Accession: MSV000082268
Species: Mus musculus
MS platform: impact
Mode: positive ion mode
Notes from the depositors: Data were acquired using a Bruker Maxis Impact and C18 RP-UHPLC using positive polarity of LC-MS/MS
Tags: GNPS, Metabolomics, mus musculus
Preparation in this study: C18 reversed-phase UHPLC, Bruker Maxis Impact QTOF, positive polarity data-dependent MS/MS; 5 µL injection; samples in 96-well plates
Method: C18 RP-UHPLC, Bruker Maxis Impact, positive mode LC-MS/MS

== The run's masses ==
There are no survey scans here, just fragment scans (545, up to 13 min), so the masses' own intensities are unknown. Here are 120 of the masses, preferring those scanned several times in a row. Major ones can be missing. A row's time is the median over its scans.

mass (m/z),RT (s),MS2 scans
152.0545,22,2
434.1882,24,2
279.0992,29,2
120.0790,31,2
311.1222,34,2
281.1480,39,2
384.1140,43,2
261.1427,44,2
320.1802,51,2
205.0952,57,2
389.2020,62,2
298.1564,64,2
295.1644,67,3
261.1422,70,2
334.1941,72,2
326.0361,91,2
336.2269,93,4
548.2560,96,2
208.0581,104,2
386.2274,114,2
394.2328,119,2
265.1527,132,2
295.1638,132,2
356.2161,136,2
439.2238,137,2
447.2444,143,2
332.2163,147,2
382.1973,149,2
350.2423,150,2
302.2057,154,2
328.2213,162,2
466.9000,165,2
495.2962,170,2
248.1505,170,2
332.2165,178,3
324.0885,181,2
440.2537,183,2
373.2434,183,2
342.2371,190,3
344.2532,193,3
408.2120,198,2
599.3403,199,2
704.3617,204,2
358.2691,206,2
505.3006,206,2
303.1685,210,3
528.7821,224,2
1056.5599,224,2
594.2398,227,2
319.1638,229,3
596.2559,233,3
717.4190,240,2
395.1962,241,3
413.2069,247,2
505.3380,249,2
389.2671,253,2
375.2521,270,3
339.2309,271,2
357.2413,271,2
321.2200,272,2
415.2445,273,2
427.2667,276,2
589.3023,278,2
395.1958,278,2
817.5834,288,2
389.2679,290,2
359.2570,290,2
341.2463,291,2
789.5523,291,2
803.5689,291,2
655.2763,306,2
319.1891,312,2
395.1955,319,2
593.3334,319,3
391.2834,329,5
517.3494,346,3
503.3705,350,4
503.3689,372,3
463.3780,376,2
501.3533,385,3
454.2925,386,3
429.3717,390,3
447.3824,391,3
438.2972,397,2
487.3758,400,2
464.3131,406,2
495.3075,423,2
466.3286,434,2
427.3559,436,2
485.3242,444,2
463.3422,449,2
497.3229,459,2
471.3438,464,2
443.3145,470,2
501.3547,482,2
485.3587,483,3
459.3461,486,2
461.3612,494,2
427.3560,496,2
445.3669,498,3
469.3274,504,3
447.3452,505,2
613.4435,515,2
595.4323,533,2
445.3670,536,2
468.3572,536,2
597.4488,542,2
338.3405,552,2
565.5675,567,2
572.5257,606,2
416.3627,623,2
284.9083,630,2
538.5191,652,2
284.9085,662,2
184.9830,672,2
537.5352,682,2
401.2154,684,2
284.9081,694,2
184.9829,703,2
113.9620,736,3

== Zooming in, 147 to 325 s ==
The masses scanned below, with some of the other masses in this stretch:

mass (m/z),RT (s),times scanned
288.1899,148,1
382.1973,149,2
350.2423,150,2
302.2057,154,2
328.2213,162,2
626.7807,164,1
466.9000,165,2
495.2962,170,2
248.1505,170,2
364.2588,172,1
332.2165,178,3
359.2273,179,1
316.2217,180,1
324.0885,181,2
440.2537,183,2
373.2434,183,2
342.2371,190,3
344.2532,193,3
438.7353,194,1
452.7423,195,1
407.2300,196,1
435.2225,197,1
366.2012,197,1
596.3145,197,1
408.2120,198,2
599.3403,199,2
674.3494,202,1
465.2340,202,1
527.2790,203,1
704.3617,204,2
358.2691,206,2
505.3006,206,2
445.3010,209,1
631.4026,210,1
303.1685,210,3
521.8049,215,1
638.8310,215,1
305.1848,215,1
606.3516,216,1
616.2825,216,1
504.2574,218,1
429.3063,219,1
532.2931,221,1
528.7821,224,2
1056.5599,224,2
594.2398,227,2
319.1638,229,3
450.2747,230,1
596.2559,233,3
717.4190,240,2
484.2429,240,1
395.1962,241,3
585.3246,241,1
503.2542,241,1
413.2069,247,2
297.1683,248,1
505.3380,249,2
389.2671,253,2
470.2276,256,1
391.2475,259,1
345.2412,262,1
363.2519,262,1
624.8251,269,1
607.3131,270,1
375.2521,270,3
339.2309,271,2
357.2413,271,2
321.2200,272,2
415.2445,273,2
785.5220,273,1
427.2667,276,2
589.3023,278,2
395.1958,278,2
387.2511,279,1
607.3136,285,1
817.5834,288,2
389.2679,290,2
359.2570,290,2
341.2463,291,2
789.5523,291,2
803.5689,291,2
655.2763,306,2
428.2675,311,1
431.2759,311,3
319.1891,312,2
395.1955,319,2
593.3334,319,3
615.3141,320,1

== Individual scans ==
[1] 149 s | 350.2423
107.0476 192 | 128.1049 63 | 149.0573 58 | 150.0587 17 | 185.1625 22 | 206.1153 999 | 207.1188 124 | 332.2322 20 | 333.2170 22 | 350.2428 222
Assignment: Ion C19H32N3O3+, likely [M+H]+ of C19H31N3O3; structure open.
Peak assignments:
  m/z 350.2428 C19H32N3O3+ (precursor)
  m/z 206.1153 C12H16NO2+
  m/z 149.0573 C9H9O2+
  m/z 128.1049 C7H14NO+
  m/z 107.0476 C7H7O+
Candidates for C19H31N3O3 [M+H]+, with the chance of each:
  CCC(=O)NCCCCNCCCNC(=O)CCc1ccc(O)cc1 (in silico) (17%)
  something else (83%)

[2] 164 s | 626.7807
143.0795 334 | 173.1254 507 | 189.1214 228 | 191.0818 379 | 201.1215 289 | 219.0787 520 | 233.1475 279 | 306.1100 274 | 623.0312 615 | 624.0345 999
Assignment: No confident match or formula.

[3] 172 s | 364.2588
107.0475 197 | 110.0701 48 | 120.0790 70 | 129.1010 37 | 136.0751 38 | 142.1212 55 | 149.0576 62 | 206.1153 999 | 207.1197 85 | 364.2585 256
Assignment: Ion C20H34N3O3+, likely [M+H]+ of C20H33N3O3; structure open.
Peak assignments:
  m/z 364.2585 C20H34N3O3+ (precursor)
  m/z 206.1153 C12H16NO2+
  m/z 149.0576 C9H9O2+
  m/z 142.1212 C8H16NO+
  m/z 120.0790 C8H10N+
  m/z 110.0701 C5H8N3+
  m/z 107.0475 C7H7O+
Candidates for C20H33N3O3 [M+H]+, with the chance of each:
  CCCC(=O)NCCCCNCCCNC(=O)CCc1ccc(O)cc1 (in silico) (17%)
  something else (83%)

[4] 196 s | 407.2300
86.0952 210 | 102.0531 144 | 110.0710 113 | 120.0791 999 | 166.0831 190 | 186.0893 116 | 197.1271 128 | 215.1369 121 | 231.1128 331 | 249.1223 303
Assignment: Tentatively Gln-Leu-Phe, CC(C)CC(NC(=O)C(N)CCC(N)=O)C(=O)NC(Cc1ccccc1)C(=O)O or a related isomer (C20H30N4O5, [M+H]+). Class: Polypeptides.
Peak assignments:
  m/z 231.1128 C18H15+
  m/z 215.1369 C10H19N2O3+
  m/z 197.1271 C10H17N2O2+
  m/z 186.0893 C12H12NO+
  m/z 120.0791 C8H10N+
  m/z 110.0710 C5H8N3+
  m/z 102.0531 C4H8NO2+
  m/z 86.0952 C5H12N+

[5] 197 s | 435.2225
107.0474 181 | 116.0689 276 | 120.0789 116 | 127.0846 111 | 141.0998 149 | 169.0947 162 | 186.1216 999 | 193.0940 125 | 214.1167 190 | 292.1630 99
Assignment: Ion formula probably C21H31N4O6+. Another ion of the same compound would help confirm this.
Peak assignments:
  m/z 292.1630 C15H22N3O3+
  m/z 214.1167 C9H16N3O3+
  m/z 193.0940 C10H13N2O2+
  m/z 186.1216 C8H16N3O2+
  m/z 169.0947 C8H13N2O2+
  m/z 141.0998 C7H13N2O+
  m/z 127.0846 C6H11N2O+
  m/z 120.0789 C8H10N+
  m/z 116.0689 C5H10NO2+
  m/z 107.0474 C7H7O+

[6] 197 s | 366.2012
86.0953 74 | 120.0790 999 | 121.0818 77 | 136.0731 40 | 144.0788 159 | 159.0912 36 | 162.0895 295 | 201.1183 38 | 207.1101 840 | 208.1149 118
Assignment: Ion C18H28N3O5+, likely [M+H]+ of C18H27N3O5; structure open. Class: Polypeptides.
Peak assignments:
  m/z 207.1101 C11H15N2O2+
  m/z 162.0895 C10H12NO+
  m/z 144.0788 C10H10N+
  m/z 136.0731 C8H10NO+
  m/z 120.0790 C8H10N+
  m/z 86.0953 C5H12N+
Candidates for C18H27N3O5 [M+H]+, with the chance of each:
  Ser-Phe-Leu, CC(C)CC(NC(=O)C(Cc1ccccc1)NC(=O)C(N)CO)C(=O)O (23%)
  Ser-Phe-Ile, CCC(C)C(NC(=O)C(Cc1ccccc1)NC(=O)C(N)CO)C(=O)O (15%)
  something else (62%)

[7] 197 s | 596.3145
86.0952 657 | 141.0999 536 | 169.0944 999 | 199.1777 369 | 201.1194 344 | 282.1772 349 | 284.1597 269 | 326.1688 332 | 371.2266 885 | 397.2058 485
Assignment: By mass alone: 86.0952 C5H12N+.

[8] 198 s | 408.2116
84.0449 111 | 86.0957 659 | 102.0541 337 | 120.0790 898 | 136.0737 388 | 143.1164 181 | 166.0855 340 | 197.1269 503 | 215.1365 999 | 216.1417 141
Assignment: Tentatively Glu-Leu-Phe, CC(C)CC(NC(=O)C(N)CCC(=O)O)C(=O)NC(Cc1ccccc1)C(=O)O or a related isomer (C20H29N3O6, [M+H]+). Class: Polypeptides.
Peak assignments:
  m/z 215.1365 C10H19N2O3+
  m/z 197.1269 C10H17N2O2+
  m/z 166.0855 C9H12NO2+
  m/z 143.1164 C7H15N2O+
  m/z 136.0737 C8H10NO+
  m/z 120.0790 C8H10N+
  m/z 102.0541 C4H8NO2+
  m/z 86.0957 C5H12N+
  m/z 84.0449 C4H6NO+

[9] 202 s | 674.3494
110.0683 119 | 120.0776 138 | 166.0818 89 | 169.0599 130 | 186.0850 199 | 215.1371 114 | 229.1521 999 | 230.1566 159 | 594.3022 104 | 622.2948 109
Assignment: Ion formula probably C32H48N7O9+. Another ion of the same compound would help confirm this.
Peak assignments:
  m/z 622.2948 C31H40N7O7+
  m/z 229.1521 C11H21N2O3+
  m/z 215.1371 C10H19N2O3+
  m/z 186.0850 C7H12N3O3+
  m/z 169.0599 C7H9N2O3+

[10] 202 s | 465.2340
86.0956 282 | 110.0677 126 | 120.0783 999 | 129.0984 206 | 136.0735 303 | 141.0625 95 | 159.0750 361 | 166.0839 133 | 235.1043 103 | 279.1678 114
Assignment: Ion C22H33N4O7+, likely [M+H]+ of C22H32N4O7; structure open.
Peak assignments:
  m/z 279.1678 C15H23N2O3+
  m/z 235.1043 C12H15N2O3+
  m/z 166.0839 C9H12NO2+
  m/z 159.0750 C6H11N2O3+
  m/z 136.0735 C8H10NO+
  m/z 120.0783 C8H10N+
  m/z 86.0956 C5H12N+

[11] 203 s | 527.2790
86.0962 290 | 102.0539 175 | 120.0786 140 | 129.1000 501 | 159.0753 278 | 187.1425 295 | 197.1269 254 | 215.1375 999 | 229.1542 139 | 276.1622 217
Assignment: By mass alone: 102.0539 C4H8NO2+, 86.0962 C5H12N+.

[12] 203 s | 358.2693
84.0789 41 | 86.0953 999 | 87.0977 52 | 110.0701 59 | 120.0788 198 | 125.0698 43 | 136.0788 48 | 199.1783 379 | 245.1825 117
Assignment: Ion C18H36N3O4+, likely [M+H]+ of C18H35N3O4; structure open.
Peak assignments:
  m/z 245.1825 C12H25N2O3+
  m/z 199.1783 C11H23N2O+
  m/z 125.0698 C6H9N2O+
  m/z 120.0788 C8H10N+
  m/z 110.0701 C5H8N3+
  m/z 86.0953 C5H12N+
  m/z 84.0789 C5H10N+
Candidates for C18H35N3O4 [M+H]+, with the chance of each:
  Leu-leu-leu, CC(C)CC(N)C(=O)NC(CC(C)C)C(=O)NC(CC(C)C)C(=O)O (15%)
  Ile-Ile-Ile, CCC(C)C(N)C(=O)NC(C(=O)NC(C(=O)O)C(C)CC)C(C)CC (4%)
  something else (81%)

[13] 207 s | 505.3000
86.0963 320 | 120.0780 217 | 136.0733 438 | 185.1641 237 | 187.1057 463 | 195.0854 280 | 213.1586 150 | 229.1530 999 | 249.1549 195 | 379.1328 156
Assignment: Ion C26H41N4O6+, likely [M+H]+ of C26H40N4O6; structure open. This scan alone may not settle the call.
Peak assignments:
  m/z 229.1530 C11H21N2O3+
  m/z 213.1586 C11H21N2O2+
  m/z 187.1057 C8H15N2O3+
  m/z 185.1641 C10H21N2O+
  m/z 136.0733 C8H10NO+
  m/z 120.0780 C8H10N+
  m/z 86.0963 C5H12N+

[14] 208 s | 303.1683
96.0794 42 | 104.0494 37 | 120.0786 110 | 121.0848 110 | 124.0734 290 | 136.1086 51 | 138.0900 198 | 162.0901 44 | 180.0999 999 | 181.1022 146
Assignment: Ion formula probably C17H23N2O3+.
Peak assignments:
  m/z 180.0999 C10H14NO2+
  m/z 162.0901 C10H12NO+
  m/z 138.0900 C8H12NO+
  m/z 124.0734 C7H10NO+
  m/z 121.0848 C5H13O3+
  m/z 120.0786 C8H10N+
  m/z 96.0794 C6H10N+

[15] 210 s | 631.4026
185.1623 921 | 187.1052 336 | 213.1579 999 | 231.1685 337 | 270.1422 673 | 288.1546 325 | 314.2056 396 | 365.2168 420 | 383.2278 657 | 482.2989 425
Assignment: Tentatively CC(C)CC(N)C(=O)NC(C(=O)NC(C(=O)NC(C(=O)NC(CO)C(=O)NC(CC(C)C)C(=O)O)C(C)C)C(C)O)C(C)C or a related isomer (C29H54N6O9, [M+H]+).
Peak assignments:
  m/z 383.2278 C18H31N4O5+
  m/z 270.1422 C12H20N3O4+
  m/z 231.1685 C11H23N2O3+
  m/z 213.1579 C11H21N2O2+
  m/z 187.1052 C8H15N2O3+
  m/z 185.1623 C10H21N2O+

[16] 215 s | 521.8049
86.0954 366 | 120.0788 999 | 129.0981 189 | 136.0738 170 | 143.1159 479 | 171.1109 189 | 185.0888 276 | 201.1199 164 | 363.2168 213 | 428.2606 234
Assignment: By mass alone: 86.0954 C5H12N+.

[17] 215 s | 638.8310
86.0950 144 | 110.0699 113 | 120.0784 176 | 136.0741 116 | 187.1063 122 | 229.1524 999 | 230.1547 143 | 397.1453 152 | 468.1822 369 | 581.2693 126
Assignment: By mass alone: 86.0950 C5H12N+.

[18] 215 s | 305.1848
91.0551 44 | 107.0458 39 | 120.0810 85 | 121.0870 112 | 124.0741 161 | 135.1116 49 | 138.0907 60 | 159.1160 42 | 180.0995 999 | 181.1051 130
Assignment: Candidate ion formulas, none certain: C17H25N2O3+, score 0.67. The first would be C17H24N2O3 as [M+H]+. If C17H25N2O3+: assigned ions: 180.0995 C10H14NO2+, 159.1160 C12H15+, 138.0907 C8H12NO+, 135.1116 C5H15N2O2+, 124.0741 C7H10NO+, 120.0810 C8H10N+.

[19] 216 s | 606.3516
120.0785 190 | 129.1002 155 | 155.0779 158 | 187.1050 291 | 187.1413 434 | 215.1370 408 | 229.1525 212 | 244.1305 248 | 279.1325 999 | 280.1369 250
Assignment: Ion C30H48N5O8+, likely [M+H]+ of C30H47N5O8; structure open. This scan alone may not settle the call.
Peak assignments:
  m/z 244.1305 C15H18NO2+
  m/z 229.1525 C11H21N2O3+
  m/z 215.1370 C10H19N2O3+
  m/z 187.1413 C9H19N2O2+
  m/z 187.1050 C8H15N2O3+
  m/z 129.1002 C6H13N2O+
  m/z 120.0785 C8H10N+

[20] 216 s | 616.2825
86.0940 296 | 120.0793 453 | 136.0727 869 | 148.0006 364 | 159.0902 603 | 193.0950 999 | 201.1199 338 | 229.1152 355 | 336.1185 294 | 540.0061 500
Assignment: By mass alone: 86.0940 C5H12N+.

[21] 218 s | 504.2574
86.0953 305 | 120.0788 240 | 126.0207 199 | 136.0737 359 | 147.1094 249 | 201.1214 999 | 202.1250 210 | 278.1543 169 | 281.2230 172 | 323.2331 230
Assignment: By mass alone: 86.0953 C5H12N+.

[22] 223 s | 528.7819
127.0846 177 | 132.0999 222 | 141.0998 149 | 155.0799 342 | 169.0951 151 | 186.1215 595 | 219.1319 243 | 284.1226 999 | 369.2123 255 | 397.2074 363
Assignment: Unassigned.

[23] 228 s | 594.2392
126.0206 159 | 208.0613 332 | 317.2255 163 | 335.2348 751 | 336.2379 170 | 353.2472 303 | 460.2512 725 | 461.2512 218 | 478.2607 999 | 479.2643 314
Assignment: Ion C26H44NO10S2+, likely [M+H]+ of C26H43NO10S2; structure open. Class: Steroids and steroid derivatives.
Peak assignments:
  m/z 461.2512 C23H41O7S+
  m/z 208.0613 C7H14NO4S+
  m/z 126.0206 C2H8NO3S+
Candidates for C26H43NO10S2 [M+H]+, with the chance of each:
  CC(CCC(=O)NCCS(=O)(=O)O)C1CCC2C3C(=O)CC4CC(OS(=O)(=O)O)CCC4(C)C3CC(O)C12C (in silico) (4%)
  CC(CCC(=O)NCCS(=O)(=O)O)C1CCC2C3C(OS(=O)(=O)O)CC4CC(=O)CCC4(C)C3CC(O)C12C (in silico) (3%)
  CC(CCC(=O)NCCS(=O)(=O)O)C1CCC2C3C(O)CC4CC(=O)CCC4(C)C3CC(OS(=O)(=O)O)C12C (in silico) (3%)
  something else (90%)

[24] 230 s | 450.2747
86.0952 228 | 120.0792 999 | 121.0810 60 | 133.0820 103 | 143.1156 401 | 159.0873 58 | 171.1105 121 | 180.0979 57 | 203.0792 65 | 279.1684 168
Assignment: By mass alone: 86.0952 C5H12N+.

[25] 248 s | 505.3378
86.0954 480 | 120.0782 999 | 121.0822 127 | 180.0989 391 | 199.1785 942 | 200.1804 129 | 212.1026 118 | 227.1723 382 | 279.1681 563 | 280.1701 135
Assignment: Ion C27H45N4O5+, likely [M+H]+ of C27H44N4O5; structure open. Class: Polypeptides.
Peak assignments:
  m/z 279.1681 C15H23N2O3+
  m/z 227.1723 C12H23N2O2+
  m/z 199.1785 C11H23N2O+
  m/z 180.0989 C10H14NO2+
  m/z 120.0782 C8H10N+
  m/z 86.0954 C5H12N+

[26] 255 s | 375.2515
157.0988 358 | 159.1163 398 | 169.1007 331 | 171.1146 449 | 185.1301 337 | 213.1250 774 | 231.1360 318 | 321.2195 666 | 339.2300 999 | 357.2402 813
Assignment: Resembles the [M+H]+ spectrum of a known compound (CC(CCC(=O)O)C1CCC2C3C(=O)CC4CC(=O)CCC4(C)C3CCC12C, m/z 389.2686); the precursor differs by -CH2. That gives C23H34O4 ([M+H]+). The formula is firmer than the structure.
Peak assignments:
  m/z 357.2402 C23H33O3+
  m/z 339.2300 C23H31O2+
  m/z 321.2195 C23H29O+
  m/z 213.1250 C15H17O+
  m/z 185.1301 C14H17+
  m/z 171.1146 C13H15+
  m/z 169.1007 C13H13+
  m/z 159.1163 C12H15+
  m/z 157.0988 C12H13+

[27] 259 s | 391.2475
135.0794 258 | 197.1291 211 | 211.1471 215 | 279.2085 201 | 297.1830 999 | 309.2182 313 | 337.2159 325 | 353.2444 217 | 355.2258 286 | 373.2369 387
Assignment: The ion is C23H35O5+.
Peak assignments:
  m/z 373.2369 C23H33O4+
  m/z 355.2258 C23H31O3+
  m/z 337.2159 C23H29O2+
  m/z 309.2182 C22H29O+
  m/z 297.1830 C20H25O2+
  m/z 279.2085 C21H27+
  m/z 211.1471 C16H19+
  m/z 197.1291 C15H17+
  m/z 135.0794 C9H11O+
Candidates for C23H34O5 [M+H]+, with the chance of each:
  CC1C(=O)C23C4CC5C(C)(C)CCC(O)C56COC(CC1C2OC(C)(C)O4)C63 (7%)
  C=C1C(=O)C23C(O)CC4C(C)(C)CCC5OC(C)(C)OCC54C2CCC1C3O (4%)
  something else (89%)

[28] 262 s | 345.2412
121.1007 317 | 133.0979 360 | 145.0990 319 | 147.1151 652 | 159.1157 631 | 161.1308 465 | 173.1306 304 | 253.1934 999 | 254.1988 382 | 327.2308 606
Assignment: The ion is C22H33O3+.
Peak assignments:
  m/z 327.2308 C22H31O2+
  m/z 253.1934 C19H25+
  m/z 173.1306 C13H17+
  m/z 161.1308 C12H17+
  m/z 159.1157 C12H15+
  m/z 147.1151 C11H15+
  m/z 145.0990 C11H13+
  m/z 121.1007 C9H13+
Candidates, with the chance of each:
  Dinorhyocholic acid, CC(C(=O)O)C1CCC2C3C(O)C(O)C4CC(O)CCC4(C)C3CCC12C as [M+H-2H2O]+ (17%)
  CC1C(=O)OC2CC3C4CCC5CC6OC6CC5(C)C4CCC3(C)C21 as [M+H]+ (9%)
  CC1C(=O)OC2CC3C4CCC5CC(O)C(O)CC5(C)C4CCC3(C)C21 as [M+H-H2O]+ (7%)
  CC(C(=O)O)C1CCC2C3CC(=O)C45CC4CCC5(C)C3CCC12C as [M+H]+ (4%)
  CC1C(=O)OC2CC3C4CCC5CC(=O)CCC5(C)C4CCC3(C)C21 as [M+H]+ (4%)
  something else (59%)

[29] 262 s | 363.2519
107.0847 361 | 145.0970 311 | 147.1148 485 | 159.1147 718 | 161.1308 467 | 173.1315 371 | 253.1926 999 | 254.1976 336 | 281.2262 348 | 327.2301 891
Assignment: Ion C22H35O4+, likely [M+H]+ of C22H34O4; structure open. Class: Steroids and steroid derivatives.
Peak assignments:
  m/z 327.2301 C22H31O2+
  m/z 281.2262 C21H29+
  m/z 253.1926 C19H25+
  m/z 173.1315 C13H17+
  m/z 161.1308 C12H17+
  m/z 159.1147 C12H15+
  m/z 147.1148 C11H15+
  m/z 107.0847 C8H11+
Candidates, with the chance of each:
  Dinorhyocholic acid, CC(C(=O)O)C1CCC2C3C(O)C(O)C4CC(O)CCC4(C)C3CCC12C as [M+H-H2O]+ (12%)
  CC1C(=O)OC2CC3C4CCC5CC(O)C(O)CC5(C)C4CCC3(C)C21 as [M+H]+ (9%)
  CC(C(=O)O)C1CCC2C3CCC4CC(O)CCC4(C)C3C(=O)CC12C as [M+H]+ (8%)
  Dinoravicholic acid, CC(C(=O)O)C1C(O)CC2C3C(O)CC4CC(O)CCC4(C)C3CCC21C as [M+H-H2O]+ (7%)
  something else (64%)

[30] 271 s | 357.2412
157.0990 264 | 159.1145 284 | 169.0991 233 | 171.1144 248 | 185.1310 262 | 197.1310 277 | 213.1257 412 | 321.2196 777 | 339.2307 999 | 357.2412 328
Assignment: This mass peaks at the same time as that of scan 26, and the two masses fit one molecule, C23H34O4, as [M+H]+ there and [M+H-H2O]+ here. The ion is then C23H33O3+.
Peak assignments:
  m/z 357.2412 C23H33O3+ (precursor)
  m/z 339.2307 C23H31O2+
  m/z 321.2196 C23H29O+
  m/z 213.1257 C15H17O+
  m/z 197.1310 C15H17+
  m/z 185.1310 C14H17+
  m/z 171.1144 C13H15+
  m/z 169.0991 C13H13+
  m/z 159.1145 C12H15+
  m/z 157.0990 C12H13+

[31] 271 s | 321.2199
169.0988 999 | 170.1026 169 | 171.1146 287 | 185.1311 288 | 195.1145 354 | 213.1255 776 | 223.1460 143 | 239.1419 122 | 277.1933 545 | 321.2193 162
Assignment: The ion is C23H29O+. Possibly formed in the source.
Peak assignments:
  m/z 321.2193 C23H29O+ (precursor)
  m/z 277.1933 C21H25+
  m/z 239.1419 C17H19O+
  m/z 223.1460 C17H19+
  m/z 213.1255 C15H17O+
  m/z 195.1145 C15H15+
  m/z 185.1311 C14H17+
  m/z 171.1146 C13H15+
  m/z 169.0988 C13H13+

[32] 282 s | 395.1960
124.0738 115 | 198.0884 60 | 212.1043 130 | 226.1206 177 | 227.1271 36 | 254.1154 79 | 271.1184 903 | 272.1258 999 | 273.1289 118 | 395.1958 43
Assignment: Ion formula probably C23H27N2O4+. This scan alone may not settle the call.
Peak assignments:
  m/z 395.1958 C23H27N2O4+ (precursor)
  m/z 272.1258 C16H18NO3+
  m/z 254.1154 C16H16NO2+
  m/z 226.1206 C15H16NO+
  m/z 212.1043 C14H14NO+
  m/z 198.0884 C13H12NO+
  m/z 124.0738 C7H10NO+

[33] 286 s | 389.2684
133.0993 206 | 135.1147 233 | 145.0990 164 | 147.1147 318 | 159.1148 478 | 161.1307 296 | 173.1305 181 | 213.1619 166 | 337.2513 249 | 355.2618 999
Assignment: The ion is C24H37O4+. Class: Steroids and steroid derivatives.
Peak assignments:
  m/z 213.1619 C16H21+
  m/z 173.1305 C13H17+
  m/z 161.1307 C12H17+
  m/z 159.1148 C12H15+
  m/z 147.1147 C11H15+
  m/z 145.0990 C11H13+
  m/z 135.1147 C10H15+
  m/z 133.0993 C10H13+

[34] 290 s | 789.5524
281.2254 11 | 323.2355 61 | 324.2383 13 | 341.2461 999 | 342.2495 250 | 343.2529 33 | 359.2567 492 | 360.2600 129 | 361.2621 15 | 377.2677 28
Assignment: The ion is C46H77O10+. Class: Steroids and steroid derivatives.
Peak assignments:
  m/z 359.2567 C23H35O3+
  m/z 341.2461 C23H33O2+
  m/z 323.2355 C23H31O+

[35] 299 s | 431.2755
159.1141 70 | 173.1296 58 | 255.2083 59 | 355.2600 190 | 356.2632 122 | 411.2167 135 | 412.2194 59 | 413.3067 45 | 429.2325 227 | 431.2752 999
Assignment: The ion is C24H40NaO5+. Class: Steroids and steroid derivatives.
Peak assignments:
  m/z 431.2752 C24H40NaO5+ (precursor)
  m/z 255.2083 C19H27+

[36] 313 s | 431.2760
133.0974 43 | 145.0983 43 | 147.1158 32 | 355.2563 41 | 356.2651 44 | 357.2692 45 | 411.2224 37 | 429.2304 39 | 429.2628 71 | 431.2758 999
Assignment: Ion formula probably C24H40NaO5+.
Peak assignments:
  m/z 431.2758 C24H40NaO5+ (precursor)
  m/z 357.2692 C22H38NaO2+
  m/z 147.1158 C11H15+

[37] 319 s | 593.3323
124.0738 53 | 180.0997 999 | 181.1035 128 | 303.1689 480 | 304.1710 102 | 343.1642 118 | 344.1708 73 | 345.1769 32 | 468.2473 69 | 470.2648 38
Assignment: [M+H]+ of C33H44N4O6; best candidate, uncertain: Urobilinogen, CCC1=C(C)C(Cc2[nH]c(Cc3[nH]c(CC4NC(=O)C(C)=C4CC)c(C)c3CCC(=O)O)c(CCC(=O)O)c2C)NC1=O. Class: Tetrapyrroles and derivatives.
Peak assignments:
  m/z 344.1708 C22H22N3O+
  m/z 180.0997 C10H14NO2+
  m/z 124.0738 C7H10NO+
Candidates for C33H44N4O6 [M+H]+, with the chance of each:
  Urobilinogen, CCC1=C(C)C(Cc2[nH]c(Cc3[nH]c(CC4NC(=O)C(C)=C4CC)c(C)c3CCC(=O)O)c(CCC(=O)O)c2C)NC1=O (65%)
  CCC1=C(C)C(Cc2[nH]c(Cc3[nH]c(CC4NC(=O)C(CC)=C4C)c(C)c3CCC(=O)O)c(CCC(=O)O)c2C)NC1=O (6%)
  something else (29%)

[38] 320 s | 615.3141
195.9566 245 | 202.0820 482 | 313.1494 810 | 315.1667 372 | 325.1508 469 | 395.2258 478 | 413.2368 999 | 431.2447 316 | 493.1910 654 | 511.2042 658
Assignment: Comes out with scan 37, and together they fit one molecule, C33H44N4O6, as [M+H]+ there and [M+Na]+ here. [M+Na]+ of C33H44N4O6; best candidate, uncertain: Urobilinogen, CCC1=C(C)C(Cc2[nH]c(Cc3[nH]c(CC4NC(=O)C(C)=C4CC)c(C)c3CCC(=O)O)c(CCC(=O)O)c2C)NC1=O. Class: Tetrapyrroles and derivatives. This scan alone may not settle the call.
Peak assignments:
  m/z 511.2042 C30H32NaO6+
Candidates for C33H44N4O6 [M+Na]+, with the chance of each:
  Urobilinogen, CCC1=C(C)C(Cc2[nH]c(Cc3[nH]c(CC4NC(=O)C(C)=C4CC)c(C)c3CCC(=O)O)c(CCC(=O)O)c2C)NC1=O (69%)
  CCC1=C(C)C(Cc2[nH]c(Cc3[nH]c(CC4NC(=O)C(CC)=C4C)c(C)c3CCC(=O)O)c(CCC(=O)O)c2C)NC1=O (7%)
  something else (24%)

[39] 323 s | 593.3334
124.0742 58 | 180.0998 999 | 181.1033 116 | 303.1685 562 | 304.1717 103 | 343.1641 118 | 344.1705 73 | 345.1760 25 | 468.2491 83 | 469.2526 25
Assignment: [M+H]+ of C33H44N4O6; best candidate, uncertain: Urobilinogen, CCC1=C(C)C(Cc2[nH]c(Cc3[nH]c(CC4NC(=O)C(C)=C4CC)c(C)c3CCC(=O)O)c(CCC(=O)O)c2C)NC1=O. Class: Tetrapyrroles and derivatives.
Peak assignments:
  m/z 344.1705 C22H22N3O+
  m/z 180.0998 C10H14NO2+
  m/z 124.0742 C7H10NO+
Candidates for C33H44N4O6 [M+H]+, with the chance of each:
  Urobilinogen, CCC1=C(C)C(Cc2[nH]c(Cc3[nH]c(CC4NC(=O)C(C)=C4CC)c(C)c3CCC(=O)O)c(CCC(=O)O)c2C)NC1=O (65%)
  CCC1=C(C)C(Cc2[nH]c(Cc3[nH]c(CC4NC(=O)C(CC)=C4C)c(C)c3CCC(=O)O)c(CCC(=O)O)c2C)NC1=O (6%)
  something else (29%)

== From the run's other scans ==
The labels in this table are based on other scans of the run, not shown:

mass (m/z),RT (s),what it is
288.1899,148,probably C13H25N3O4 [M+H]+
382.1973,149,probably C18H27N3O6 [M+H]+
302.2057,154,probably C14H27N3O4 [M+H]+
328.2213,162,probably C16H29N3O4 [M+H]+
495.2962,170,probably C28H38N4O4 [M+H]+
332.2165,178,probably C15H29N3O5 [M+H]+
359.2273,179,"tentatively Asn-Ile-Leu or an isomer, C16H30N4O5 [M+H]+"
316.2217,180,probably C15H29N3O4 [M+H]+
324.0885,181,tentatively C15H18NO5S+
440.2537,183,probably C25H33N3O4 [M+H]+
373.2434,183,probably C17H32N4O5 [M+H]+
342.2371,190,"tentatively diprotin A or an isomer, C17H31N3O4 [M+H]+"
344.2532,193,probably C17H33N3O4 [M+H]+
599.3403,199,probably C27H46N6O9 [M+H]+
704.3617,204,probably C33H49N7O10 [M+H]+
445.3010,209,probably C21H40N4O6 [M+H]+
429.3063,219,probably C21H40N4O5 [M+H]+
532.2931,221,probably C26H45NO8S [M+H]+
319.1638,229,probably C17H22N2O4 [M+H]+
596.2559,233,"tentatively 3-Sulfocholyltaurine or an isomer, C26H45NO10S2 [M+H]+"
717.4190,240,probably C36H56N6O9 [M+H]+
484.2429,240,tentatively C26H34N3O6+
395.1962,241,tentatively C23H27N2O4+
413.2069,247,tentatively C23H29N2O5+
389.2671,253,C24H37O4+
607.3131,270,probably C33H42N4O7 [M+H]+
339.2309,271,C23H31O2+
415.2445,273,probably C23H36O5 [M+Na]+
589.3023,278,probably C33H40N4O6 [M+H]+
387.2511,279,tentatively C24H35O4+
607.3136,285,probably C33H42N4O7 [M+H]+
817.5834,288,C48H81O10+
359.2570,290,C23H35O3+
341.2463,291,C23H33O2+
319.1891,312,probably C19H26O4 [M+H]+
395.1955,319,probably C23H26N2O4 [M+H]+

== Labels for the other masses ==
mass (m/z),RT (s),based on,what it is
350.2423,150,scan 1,probably C19H31N3O3 [M+H]+
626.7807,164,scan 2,unlabelled
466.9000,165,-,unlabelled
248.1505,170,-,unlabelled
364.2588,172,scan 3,probably C20H33N3O3 [M+H]+
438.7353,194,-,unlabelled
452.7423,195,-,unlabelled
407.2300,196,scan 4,"tentatively Gln-Leu-Phe or an isomer, C20H30N4O5 [M+H]+"
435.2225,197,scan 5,tentatively C21H31N4O6+
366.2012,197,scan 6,probably C18H27N3O5 [M+H]+
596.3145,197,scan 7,unlabelled
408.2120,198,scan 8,"tentatively Glu-Leu-Phe or an isomer, C20H29N3O6 [M+H]+"
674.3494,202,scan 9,tentatively C32H48N7O9+
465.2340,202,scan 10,probably C22H32N4O7 [M+H]+
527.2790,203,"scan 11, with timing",probably [M+Na]+ of the molecule that gives 505.3006 (C26H40N4O6)
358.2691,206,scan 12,probably C18H35N3O4 [M+H]+
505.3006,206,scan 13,probably C26H40N4O6 [M+H]+
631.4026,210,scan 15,"tentatively CC(C)CC(N)C(=O)NC(C(=O)NC(C(=O)NC(C(=O)NC(CO)C(=O)NC(CC(C)C)C(=O)O)C(C)C)C(C)O)C(C)C or an isomer, C29H54N6O9 [M+H]+"
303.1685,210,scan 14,tentatively C17H23N2O3+
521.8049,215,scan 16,unlabelled
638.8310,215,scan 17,unlabelled
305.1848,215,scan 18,unlabelled
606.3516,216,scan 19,probably C30H47N5O8 [M+H]+
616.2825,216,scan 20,unlabelled
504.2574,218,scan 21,unlabelled
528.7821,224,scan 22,unlabelled
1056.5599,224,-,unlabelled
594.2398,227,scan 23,probably C26H43NO10S2 [M+H]+
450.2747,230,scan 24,unlabelled
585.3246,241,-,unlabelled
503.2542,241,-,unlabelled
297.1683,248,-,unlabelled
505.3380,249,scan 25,probably C27H44N4O5 [M+H]+
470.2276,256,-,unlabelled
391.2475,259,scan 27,C23H35O5+
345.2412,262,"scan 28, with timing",probably [M+H-H2O]+ of the molecule that gives 363.2519 (C22H34O4)
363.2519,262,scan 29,probably C22H34O4 [M+H]+
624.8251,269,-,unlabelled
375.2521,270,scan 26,probably C23H34O4 [M+H]+
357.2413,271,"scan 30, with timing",probably [M+H-2H2O]+ of the molecule that gives 415.2445 (C23H36O5)
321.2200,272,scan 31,probably C23H29O+
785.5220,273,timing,probably [2M+H]+ of the molecule that gives 415.2445 (C23H36O5)
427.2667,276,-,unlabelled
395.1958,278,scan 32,tentatively C23H27N2O4+
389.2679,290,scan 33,C24H37O4+
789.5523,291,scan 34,C46H77O10+
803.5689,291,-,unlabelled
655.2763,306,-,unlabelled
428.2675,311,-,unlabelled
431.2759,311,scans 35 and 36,C24H40NaO5+
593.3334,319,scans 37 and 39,"tentatively Urobilinogen, C33H44N4O6 [M+H]+"
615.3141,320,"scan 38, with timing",probably [M+Na]+ of the molecule that gives 593.3334 (tentatively Urobilinogen)

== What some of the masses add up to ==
- At 206 s, 2 masses probably come from one molecule, C26H40N4O6: 505.3006 [M+H]+ and 527.2790 [M+Na]+.
- At 262 s, 2 masses probably come from one molecule, C22H34O4: 363.2519 [M+H]+ and 345.2412 [M+H-H2O]+.
- At 273 s, 3 masses probably come from one molecule, C23H36O5: 415.2445 [M+Na]+, 357.2413 [M+H-2H2O]+ and 785.5220 [2M+H]+.
- At 319 s, 2 masses probably come from one molecule, tentatively Urobilinogen (C33H44N4O6): 593.3334 [M+H]+ and 615.3141 [M+Na]+.